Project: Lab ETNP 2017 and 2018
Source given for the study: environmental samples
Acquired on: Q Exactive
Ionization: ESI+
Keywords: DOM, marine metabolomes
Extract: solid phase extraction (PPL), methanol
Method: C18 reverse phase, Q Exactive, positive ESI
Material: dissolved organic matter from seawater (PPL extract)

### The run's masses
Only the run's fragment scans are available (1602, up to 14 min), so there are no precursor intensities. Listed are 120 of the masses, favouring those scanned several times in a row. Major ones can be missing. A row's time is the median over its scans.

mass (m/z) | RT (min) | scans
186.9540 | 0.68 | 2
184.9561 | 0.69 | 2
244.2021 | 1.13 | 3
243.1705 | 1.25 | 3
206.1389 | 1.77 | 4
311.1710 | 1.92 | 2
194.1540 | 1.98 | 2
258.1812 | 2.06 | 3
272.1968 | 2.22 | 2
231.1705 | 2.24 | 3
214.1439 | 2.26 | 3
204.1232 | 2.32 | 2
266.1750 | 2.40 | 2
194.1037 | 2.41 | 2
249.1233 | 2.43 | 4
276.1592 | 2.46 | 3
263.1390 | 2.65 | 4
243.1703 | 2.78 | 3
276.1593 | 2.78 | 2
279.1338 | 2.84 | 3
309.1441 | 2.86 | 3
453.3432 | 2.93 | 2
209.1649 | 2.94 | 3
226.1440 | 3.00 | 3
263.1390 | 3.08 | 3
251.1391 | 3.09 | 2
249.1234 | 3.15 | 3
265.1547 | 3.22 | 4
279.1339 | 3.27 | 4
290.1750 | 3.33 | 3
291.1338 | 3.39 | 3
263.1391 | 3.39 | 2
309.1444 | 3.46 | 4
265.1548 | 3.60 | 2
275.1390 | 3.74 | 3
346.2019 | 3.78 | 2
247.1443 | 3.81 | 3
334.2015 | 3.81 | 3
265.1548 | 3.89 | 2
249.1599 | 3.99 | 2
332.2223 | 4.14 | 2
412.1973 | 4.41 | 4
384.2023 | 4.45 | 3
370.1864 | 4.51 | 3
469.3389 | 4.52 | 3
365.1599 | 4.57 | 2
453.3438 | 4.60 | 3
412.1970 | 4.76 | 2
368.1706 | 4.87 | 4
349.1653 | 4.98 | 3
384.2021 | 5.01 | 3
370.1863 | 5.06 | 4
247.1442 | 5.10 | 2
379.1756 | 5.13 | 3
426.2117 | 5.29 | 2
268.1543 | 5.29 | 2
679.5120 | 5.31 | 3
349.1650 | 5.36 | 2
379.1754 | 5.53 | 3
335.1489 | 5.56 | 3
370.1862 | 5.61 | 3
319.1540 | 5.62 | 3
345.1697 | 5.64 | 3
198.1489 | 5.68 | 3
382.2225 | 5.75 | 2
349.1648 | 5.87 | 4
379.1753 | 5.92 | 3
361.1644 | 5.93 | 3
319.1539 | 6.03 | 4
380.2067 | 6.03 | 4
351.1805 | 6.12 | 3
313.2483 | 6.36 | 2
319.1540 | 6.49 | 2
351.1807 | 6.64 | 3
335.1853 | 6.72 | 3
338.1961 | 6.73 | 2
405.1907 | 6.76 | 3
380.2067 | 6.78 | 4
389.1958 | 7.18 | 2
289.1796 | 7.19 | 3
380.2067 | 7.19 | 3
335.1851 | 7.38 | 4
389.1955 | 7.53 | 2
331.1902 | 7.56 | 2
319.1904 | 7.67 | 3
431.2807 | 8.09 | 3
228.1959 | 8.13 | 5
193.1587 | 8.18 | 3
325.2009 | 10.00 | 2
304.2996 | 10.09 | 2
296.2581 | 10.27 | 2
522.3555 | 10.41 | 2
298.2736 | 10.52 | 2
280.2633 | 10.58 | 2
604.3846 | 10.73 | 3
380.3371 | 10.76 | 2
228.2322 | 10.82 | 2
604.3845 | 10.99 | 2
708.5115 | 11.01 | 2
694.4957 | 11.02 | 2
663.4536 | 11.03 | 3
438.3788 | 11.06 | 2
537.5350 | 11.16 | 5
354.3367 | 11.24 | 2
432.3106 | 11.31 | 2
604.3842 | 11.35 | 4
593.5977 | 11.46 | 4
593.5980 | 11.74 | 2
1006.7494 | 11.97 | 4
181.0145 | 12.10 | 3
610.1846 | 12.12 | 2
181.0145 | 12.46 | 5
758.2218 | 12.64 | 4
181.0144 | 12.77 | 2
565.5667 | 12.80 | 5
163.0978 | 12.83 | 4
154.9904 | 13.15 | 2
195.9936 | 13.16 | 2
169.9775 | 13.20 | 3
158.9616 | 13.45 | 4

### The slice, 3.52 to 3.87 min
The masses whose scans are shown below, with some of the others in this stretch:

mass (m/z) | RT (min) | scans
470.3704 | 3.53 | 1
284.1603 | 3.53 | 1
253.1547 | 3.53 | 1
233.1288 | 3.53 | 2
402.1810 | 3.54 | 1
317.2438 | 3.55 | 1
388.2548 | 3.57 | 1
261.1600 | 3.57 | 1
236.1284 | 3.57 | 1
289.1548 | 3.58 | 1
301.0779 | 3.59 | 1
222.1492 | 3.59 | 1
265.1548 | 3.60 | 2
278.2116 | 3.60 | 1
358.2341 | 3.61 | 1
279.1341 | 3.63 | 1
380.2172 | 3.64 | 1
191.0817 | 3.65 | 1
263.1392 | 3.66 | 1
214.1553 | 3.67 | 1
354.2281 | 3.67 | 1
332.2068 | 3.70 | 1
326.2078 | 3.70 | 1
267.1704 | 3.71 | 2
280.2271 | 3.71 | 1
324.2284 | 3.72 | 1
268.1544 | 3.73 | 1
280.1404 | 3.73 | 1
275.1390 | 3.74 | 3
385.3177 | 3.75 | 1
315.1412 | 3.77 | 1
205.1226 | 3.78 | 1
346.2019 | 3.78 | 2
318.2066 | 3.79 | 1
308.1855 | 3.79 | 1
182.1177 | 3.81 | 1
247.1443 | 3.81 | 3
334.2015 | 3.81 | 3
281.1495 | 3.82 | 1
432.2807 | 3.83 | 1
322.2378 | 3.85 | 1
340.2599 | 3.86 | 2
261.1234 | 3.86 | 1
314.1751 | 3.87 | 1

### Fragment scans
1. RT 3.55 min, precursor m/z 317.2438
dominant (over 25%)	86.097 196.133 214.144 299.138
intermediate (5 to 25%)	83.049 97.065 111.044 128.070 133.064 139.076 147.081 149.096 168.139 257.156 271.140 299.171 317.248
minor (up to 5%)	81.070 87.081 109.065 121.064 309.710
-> Ion C16H33N2O4+, likely [M+H]+ of C16H32N2O4; structure open. This scan alone may not settle the call. (p = 0.82).
Annotated peaks: 81.070 C6H9+; 83.049 C5H7O+; 86.097 C5H12N+; 87.081 C5H11O+; 97.065 C6H9O+; 109.065 C7H9O+; 111.044 C6H7O2+; 121.064 C8H9O+; 128.070 C6H10NO2+; 133.064 C9H9O+; 139.076 C8H11O2+; 147.081 C10H11O+; 149.096 C10H13O+; 168.139 C10H18NO+; 214.144 C11H20NO3+
Ranked candidates for C16H32N2O4 [M+H]+: 0.12 O=C(CCCCC(=O)NCCCCCO)NCCCCCO (in silico); 0.88 none of these

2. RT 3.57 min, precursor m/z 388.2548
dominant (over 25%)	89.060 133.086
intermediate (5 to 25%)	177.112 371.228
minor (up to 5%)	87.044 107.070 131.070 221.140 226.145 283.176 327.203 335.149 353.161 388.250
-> C16H34O9, seen as [M+NH4]+; assigned to Octaethylene glycol, OCCOCCOCCOCCOCCOCCOCCOCCO. (p = 0.91). Likely class: Organooxygen compounds.
Annotated peaks: 87.044 C4H7O2+; 89.060 C4H9O2+ (piece *CCOCCO); 133.086 C6H13O3+ (piece *CCOCCOCCO); 177.112 C8H17O4+ (piece *CCOCCOCCOCCO); 371.228 C16H35O9+; 388.250 precursor
Ranked candidates for C16H34O9 [M+NH4]+: 0.91 Octaethylene glycol, OCCOCCOCCOCCOCCOCCOCCOCCO; 0.09 none of these

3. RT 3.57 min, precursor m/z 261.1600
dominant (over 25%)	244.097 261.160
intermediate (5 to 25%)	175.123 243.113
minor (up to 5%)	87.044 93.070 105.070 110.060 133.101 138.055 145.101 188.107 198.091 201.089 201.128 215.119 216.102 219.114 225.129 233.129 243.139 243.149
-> Ion C15H21N2O2+, likely [M+H]+ of C15H20N2O2; structure open.

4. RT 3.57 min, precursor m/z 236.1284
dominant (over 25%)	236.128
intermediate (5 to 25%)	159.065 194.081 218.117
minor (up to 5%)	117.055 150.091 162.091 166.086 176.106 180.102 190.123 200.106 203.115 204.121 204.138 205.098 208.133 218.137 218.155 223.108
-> Tentative composition C13H18NO3+.

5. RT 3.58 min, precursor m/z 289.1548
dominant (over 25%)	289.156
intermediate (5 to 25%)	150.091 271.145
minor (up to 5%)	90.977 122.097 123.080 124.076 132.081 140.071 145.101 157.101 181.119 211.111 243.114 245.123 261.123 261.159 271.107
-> Ion formula C16H21N2O3+; adduct and structure open. (p = 0.94).
Annotated peaks: 122.097 C8H12N+; 123.080 C8H11O+; 124.076 C7H10NO+; 132.081 C9H10N+; 140.071 C7H10NO2+; 145.101 C11H13+; 150.091 C9H12NO+; 157.101 C12H13+; 211.111 C15H15O+; 261.123 C14H17N2O3+; 289.156 precursor

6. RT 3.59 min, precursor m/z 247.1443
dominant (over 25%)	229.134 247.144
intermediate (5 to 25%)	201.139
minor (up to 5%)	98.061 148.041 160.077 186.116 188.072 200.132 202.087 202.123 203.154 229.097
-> Ion formula C14H19N2O2+; adduct and structure open. (p = 1.00).
Annotated peaks: 201.139 C13H17N2+; 203.154 C13H19N2+; 229.134 C14H17N2O+; 247.144 precursor

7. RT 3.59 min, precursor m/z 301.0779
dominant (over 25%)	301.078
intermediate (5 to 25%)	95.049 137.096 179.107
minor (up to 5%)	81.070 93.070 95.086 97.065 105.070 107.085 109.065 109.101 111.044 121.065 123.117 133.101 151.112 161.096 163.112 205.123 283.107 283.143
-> Formula candidates: C13H18ClN2O2S+, score 0.08. Low-mass fragments fit 137.096 C9H13O+, 121.065 C8H9O+, 111.044 C6H7O2+, 109.065 C7H9O+, 107.085 C8H11+, 105.070 C8H9+, 97.065 C6H9O+, 95.086 C7H11+, 95.049 C6H7O+, 93.070 C7H9+, 81.070 C6H9+.

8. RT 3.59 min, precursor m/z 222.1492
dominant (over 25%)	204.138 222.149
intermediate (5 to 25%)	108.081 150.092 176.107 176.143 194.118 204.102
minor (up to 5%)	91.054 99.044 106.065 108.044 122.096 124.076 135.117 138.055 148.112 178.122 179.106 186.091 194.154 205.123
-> Ion formula C13H20NO2+; adduct and structure open. (p = 0.99).
Annotated peaks: 91.054 C7H7+; 99.044 C5H7O2+; 106.065 C7H8N+; 108.081 C7H10N+; 122.096 C8H12N+; 138.055 C7H8NO2+; 148.112 C10H14N+; 150.092 C9H12NO+; 176.107 C11H14NO+; 176.143 C12H18N+; 179.106 C11H15O2+; 194.118 C11H16NO2+; 194.154 C12H20NO+; 204.138 C13H18NO+; 205.123 C13H17O2+; 222.149 precursor

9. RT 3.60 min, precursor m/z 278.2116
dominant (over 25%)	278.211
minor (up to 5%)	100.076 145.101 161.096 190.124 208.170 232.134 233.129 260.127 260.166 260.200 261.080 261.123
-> Losses from the precursor: H2O to 260.200. Low-mass fragments fit 145.101 C11H13+, 100.076 C5H10NO+.

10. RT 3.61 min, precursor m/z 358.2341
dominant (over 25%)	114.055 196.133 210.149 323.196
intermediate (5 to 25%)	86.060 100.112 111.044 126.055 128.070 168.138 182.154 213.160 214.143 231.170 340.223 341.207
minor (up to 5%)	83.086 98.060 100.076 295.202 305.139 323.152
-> Ion C17H32N3O5+, likely [M+H]+ of C17H31N3O5; structure open. (p = 0.95).
Annotated peaks: 83.086 C6H11+; 86.060 C4H8NO+; 98.060 C5H8NO+; 100.076 C5H10NO+; 100.112 C6H14N+; 111.044 C6H7O2+; 114.055 C5H8NO2+; 126.055 C6H8NO2+; 128.070 C6H10NO2+; 168.138 C10H18NO+; 182.154 C11H20NO+; 196.133 C11H18NO2+; 210.149 C12H20NO2+; 213.160 C11H21N2O2+; 214.143 C11H20NO3+; 231.170 C11H23N2O3+; 323.196 C17H27N2O4+; 340.223 C17H30N3O4+; 341.207 C17H29N2O5+

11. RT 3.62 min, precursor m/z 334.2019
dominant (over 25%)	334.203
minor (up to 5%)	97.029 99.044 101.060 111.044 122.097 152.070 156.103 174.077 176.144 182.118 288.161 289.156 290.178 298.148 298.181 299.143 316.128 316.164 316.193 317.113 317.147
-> Tentative composition C19H28NO4+. This scan alone may not settle the call.

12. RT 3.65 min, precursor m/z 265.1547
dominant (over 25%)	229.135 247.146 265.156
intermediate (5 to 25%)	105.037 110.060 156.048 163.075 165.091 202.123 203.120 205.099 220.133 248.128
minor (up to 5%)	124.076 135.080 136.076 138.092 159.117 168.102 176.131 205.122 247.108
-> Ion formula C14H21N2O3+; adduct and structure open. (p = 0.98).
Annotated peaks: 110.060 C6H8NO+; 124.076 C7H10NO+; 135.080 C9H11O+; 136.076 C8H10NO+; 138.092 C8H12NO+; 159.117 C12H15+; 163.075 C10H11O2+; 165.091 C10H13O2+; 168.102 C9H14NO2+; 176.131 C11H16N2+•; 202.123 C13H16NO+; 205.122 C13H17O2+; 220.133 C13H18NO2+; 248.128 C14H18NO3+; 265.156 precursor

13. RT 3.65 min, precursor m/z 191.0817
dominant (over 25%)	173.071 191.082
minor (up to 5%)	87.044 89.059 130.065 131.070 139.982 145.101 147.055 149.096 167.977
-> Ion C10H11N2O2+, likely [M+H]+ of C10H10N2O2; structure open. (p = 0.92).
Annotated peaks: 173.071 C10H9N2O+; 191.082 precursor
Ranked candidates for C10H10N2O2 [M+H]+: 0.13 2-[(1S)-1-hydroxyethyl]-1H-quinazolin-4-one, CC(O)c1nc(O)c2ccccc2n1; 0.06 O=c1[nH]c2cccc3c2n1CCC3O; 0.04 2-hydroxy-2,3-dihydro-1H-pyrazolo[1,2-a]indazol-5-one, O=c1c2ccccc2n2n1CC(O)C2; 0.77 none of these

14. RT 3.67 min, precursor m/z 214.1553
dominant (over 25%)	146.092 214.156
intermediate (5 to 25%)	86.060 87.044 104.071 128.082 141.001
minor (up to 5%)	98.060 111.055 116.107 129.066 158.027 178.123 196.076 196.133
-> Ion C10H20N3O2+, likely [M+H]+ of C10H19N3O2; structure open. (p = 0.97).
Annotated peaks: 86.060 C4H8NO+; 87.044 C4H7O2+; 104.071 C4H10NO2+; 128.082 C5H10N3O+; 146.092 C5H12N3O2+; 214.156 precursor
Ranked candidates for C10H19N3O2 [M+H]+: 0.21 CC(C)=CCNC(N)=NCCCC(=O)O; 0.10 N-(3-carboxypropyl)-N-(3-methyl-2-butenyl) guanidine, CC(C)=CCN(CCCC(=O)O)C(=N)N; 0.06 CC(C)=CCOC(=O)CCCN=C(N)N (in silico); 0.63 none of these

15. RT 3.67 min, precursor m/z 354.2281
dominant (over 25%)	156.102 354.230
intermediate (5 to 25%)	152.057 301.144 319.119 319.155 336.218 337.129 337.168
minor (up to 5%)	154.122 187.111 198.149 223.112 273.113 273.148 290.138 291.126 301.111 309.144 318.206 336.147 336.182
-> Formula candidates: C19H32NO5+, score 0.64. The first would be C19H31NO5 as [M+H]+. If C19H32NO5+: peaks explained: 336.218 C19H30NO4+, 318.206 C19H28NO3+, 273.148 C17H21O3+, 198.149 C11H20NO2+, 187.111 C13H15O+, 156.102 C8H14NO2+, 154.122 C9H16NO+. Losses from the precursor: H2O to 336.218.

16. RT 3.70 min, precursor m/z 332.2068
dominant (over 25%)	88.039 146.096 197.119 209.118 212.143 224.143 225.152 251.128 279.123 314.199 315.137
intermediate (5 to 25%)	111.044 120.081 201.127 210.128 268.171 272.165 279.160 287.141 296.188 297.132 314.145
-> Ion C16H30NO6+, likely [M+H]+ of C16H29NO6; structure open. This scan alone may not settle the call. (p = 0.89).
Annotated peaks: 88.039 C3H6NO2+; 111.044 C6H7O2+; 120.081 C8H10N+; 146.096 C10H12N+; 197.119 C14H15N+•; 201.127 C14H17O+; 212.143 C15H18N+; 251.128 C14H19O4+; 279.160 C16H23O4+

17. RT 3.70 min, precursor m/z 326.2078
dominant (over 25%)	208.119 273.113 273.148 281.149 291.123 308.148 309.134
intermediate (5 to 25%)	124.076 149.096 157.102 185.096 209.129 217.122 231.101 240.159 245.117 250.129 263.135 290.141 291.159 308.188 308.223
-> Losses from the precursor: C2H7N to 281.149. Low-mass fragments fit 157.102 C12H13+, 149.096 C10H13O+, 124.076 C7H10NO+.

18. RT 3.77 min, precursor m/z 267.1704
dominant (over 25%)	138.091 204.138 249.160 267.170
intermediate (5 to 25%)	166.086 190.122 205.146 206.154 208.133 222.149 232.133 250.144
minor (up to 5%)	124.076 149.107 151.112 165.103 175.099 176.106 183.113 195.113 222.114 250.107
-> Ion formula C14H23N2O3+; adduct and structure open. (p = 1.00).
Annotated peaks: 138.091 C8H12NO+; 166.086 C9H12NO2+; 190.122 C12H16NO+; 204.138 C13H18NO+; 205.146 C13H19NO+•; 206.154 C13H20NO+; 208.133 C12H18NO2+; 222.149 C13H20NO2+; 232.133 C14H18NO2+; 249.160 C14H21N2O2+; 250.144 C14H20NO3+; 267.170 precursor

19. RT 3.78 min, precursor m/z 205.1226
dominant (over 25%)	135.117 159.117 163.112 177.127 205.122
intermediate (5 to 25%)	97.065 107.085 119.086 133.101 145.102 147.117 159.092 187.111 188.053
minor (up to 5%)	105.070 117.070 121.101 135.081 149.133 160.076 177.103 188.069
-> Ion formula C13H17O2+; adduct and structure open. (p = 1.00).
Annotated peaks: 97.065 C6H9O+; 107.085 C8H11+; 119.086 C9H11+; 121.101 C9H13+; 133.101 C10H13+; 135.117 C10H15+; 145.102 C11H13+; 147.117 C11H15+; 149.133 C11H17+; 159.117 C12H15+; 163.112 C11H15O+; 177.127 C12H17O+; 187.111 C13H15O+; 205.122 precursor

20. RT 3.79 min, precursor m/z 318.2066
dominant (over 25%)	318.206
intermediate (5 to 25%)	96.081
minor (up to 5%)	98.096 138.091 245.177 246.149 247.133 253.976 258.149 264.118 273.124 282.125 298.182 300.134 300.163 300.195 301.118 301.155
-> Ion formula C19H28NO3+; adduct and structure open. (p = 0.92).
Annotated peaks: 96.081 C6H10N+; 98.096 C6H12N+; 138.091 C8H12NO+; 245.177 C16H23NO+•; 246.149 C15H20NO2+; 247.133 C15H19O3+; 258.149 C16H20NO2+; 300.195 C19H26NO2+; 318.206 precursor

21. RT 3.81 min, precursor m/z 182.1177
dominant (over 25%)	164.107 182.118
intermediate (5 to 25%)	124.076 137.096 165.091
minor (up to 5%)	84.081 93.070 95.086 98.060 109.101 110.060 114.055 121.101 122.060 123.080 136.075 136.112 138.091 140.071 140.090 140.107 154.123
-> Ion C10H16NO2+, likely [M+H]+ of C10H15NO2; structure open. (p = 0.86).
Annotated peaks: 109.101 C8H13+; 110.060 C6H8NO+; 123.080 C8H11O+; 124.076 C7H10NO+; 136.112 C9H14N+; 137.096 C9H13O+; 140.107 C8H14NO+; 164.107 C10H14NO+; 165.091 C10H13O2+; 182.118 precursor

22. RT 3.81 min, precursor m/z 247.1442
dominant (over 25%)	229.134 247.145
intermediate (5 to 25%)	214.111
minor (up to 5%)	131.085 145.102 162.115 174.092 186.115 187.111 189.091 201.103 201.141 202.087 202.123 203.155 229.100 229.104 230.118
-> Ion formula C14H19N2O2+; adduct and structure open. (p = 1.00).
Annotated peaks: 229.134 C14H17N2O+; 230.118 C14H16NO2+; 247.145 precursor

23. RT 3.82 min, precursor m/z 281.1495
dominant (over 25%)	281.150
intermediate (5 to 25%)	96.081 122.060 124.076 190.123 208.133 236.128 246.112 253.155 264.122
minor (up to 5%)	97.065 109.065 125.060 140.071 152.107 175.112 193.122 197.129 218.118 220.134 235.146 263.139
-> Ion formula C14H21N2O4+; adduct and structure open. (p = 0.91).
Annotated peaks: 96.081 C6H10N+; 97.065 C6H9O+; 109.065 C7H9O+; 122.060 C7H8NO+; 124.076 C7H10NO+; 125.060 C7H9O2+; 140.071 C7H10NO2+; 152.107 C9H14NO+; 175.112 C12H15O+; 190.123 C12H16NO+; 193.122 C12H17O2+; 197.129 C10H17N2O2+; 208.133 C12H18NO2+; 218.118 C13H16NO2+; 220.134 C13H18NO2+; 236.128 C13H18NO3+; 246.112 C14H16NO3+; 253.155 C13H21N2O3+; 263.139 C14H19N2O3+; 264.122 C14H18NO4+; 281.150 precursor

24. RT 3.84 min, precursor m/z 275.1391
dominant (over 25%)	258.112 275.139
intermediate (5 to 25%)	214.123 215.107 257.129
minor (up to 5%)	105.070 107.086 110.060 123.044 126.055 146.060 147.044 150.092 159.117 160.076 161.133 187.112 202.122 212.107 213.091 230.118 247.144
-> Ion formula C15H19N2O3+; adduct and structure open. (p = 0.99).
Annotated peaks: 105.070 C8H9+; 107.086 C8H11+; 110.060 C6H8NO+; 126.055 C6H8NO2+; 146.060 C9H8NO+; 150.092 C9H12NO+; 160.076 C10H10NO+; 161.133 C12H17+; 187.112 C13H15O+; 202.122 C13H16NO+; 212.107 C14H14NO+; 213.091 C14H13O2+; 214.123 C14H16NO+; 215.107 C14H15O2+; 230.118 C14H16NO2+; 257.129 C15H17N2O2+; 258.112 C15H16NO3+; 275.139 precursor

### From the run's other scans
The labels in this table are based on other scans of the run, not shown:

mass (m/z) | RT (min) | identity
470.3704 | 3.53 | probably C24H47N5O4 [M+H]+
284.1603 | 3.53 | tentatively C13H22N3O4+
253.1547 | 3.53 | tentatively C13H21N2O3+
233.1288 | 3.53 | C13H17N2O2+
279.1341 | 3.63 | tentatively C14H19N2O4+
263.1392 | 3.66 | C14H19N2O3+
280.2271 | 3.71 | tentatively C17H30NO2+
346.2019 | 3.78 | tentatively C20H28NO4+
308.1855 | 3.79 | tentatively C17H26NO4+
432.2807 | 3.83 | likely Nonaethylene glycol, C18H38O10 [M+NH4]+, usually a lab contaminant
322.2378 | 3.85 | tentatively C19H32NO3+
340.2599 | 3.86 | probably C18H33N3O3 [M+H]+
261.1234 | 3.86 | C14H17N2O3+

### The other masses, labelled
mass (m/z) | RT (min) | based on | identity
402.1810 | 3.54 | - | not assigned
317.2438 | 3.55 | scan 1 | probably C16H32N2O4 [M+H]+
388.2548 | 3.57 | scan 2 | Octaethylene glycol, C16H34O9 [M+NH4]+, usually a lab contaminant
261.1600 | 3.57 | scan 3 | probably C15H20N2O2 [M+H]+
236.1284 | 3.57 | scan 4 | tentatively C13H18NO3+
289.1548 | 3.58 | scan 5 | C16H21N2O3+
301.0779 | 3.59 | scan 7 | not assigned
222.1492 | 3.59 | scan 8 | C13H20NO2+
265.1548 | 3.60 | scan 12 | C14H21N2O3+
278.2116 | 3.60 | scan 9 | not assigned
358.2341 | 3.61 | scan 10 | probably C17H31N3O5 [M+H]+
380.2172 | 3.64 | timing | probably [M+Na]+ of the molecule that gives 358.2341 (C17H31N3O5)
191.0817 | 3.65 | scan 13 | probably C10H10N2O2 [M+H]+
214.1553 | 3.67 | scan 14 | probably C10H19N3O2 [M+H]+
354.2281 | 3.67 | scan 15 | not assigned
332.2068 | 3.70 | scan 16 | probably C16H29NO6 [M+H]+
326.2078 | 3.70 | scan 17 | not assigned
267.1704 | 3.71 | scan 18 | C14H23N2O3+
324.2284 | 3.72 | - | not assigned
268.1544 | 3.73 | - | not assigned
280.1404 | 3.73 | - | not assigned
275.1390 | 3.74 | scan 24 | C15H19N2O3+
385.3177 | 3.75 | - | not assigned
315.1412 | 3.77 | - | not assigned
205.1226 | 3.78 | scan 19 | C13H17O2+
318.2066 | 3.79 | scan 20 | C19H28NO3+
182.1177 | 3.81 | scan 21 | probably C10H15NO2 [M+H]+
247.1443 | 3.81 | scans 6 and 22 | C14H19N2O2+
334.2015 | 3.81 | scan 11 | tentatively C19H28NO4+
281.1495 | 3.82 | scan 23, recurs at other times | C14H21N2O4+ (perhaps background, or a peak's tail)
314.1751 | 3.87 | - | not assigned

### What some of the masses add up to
- At 3.61 min, 2 masses probably come from one molecule, C17H31N3O5: 358.2341 [M+H]+ and 380.2172 [M+Na]+.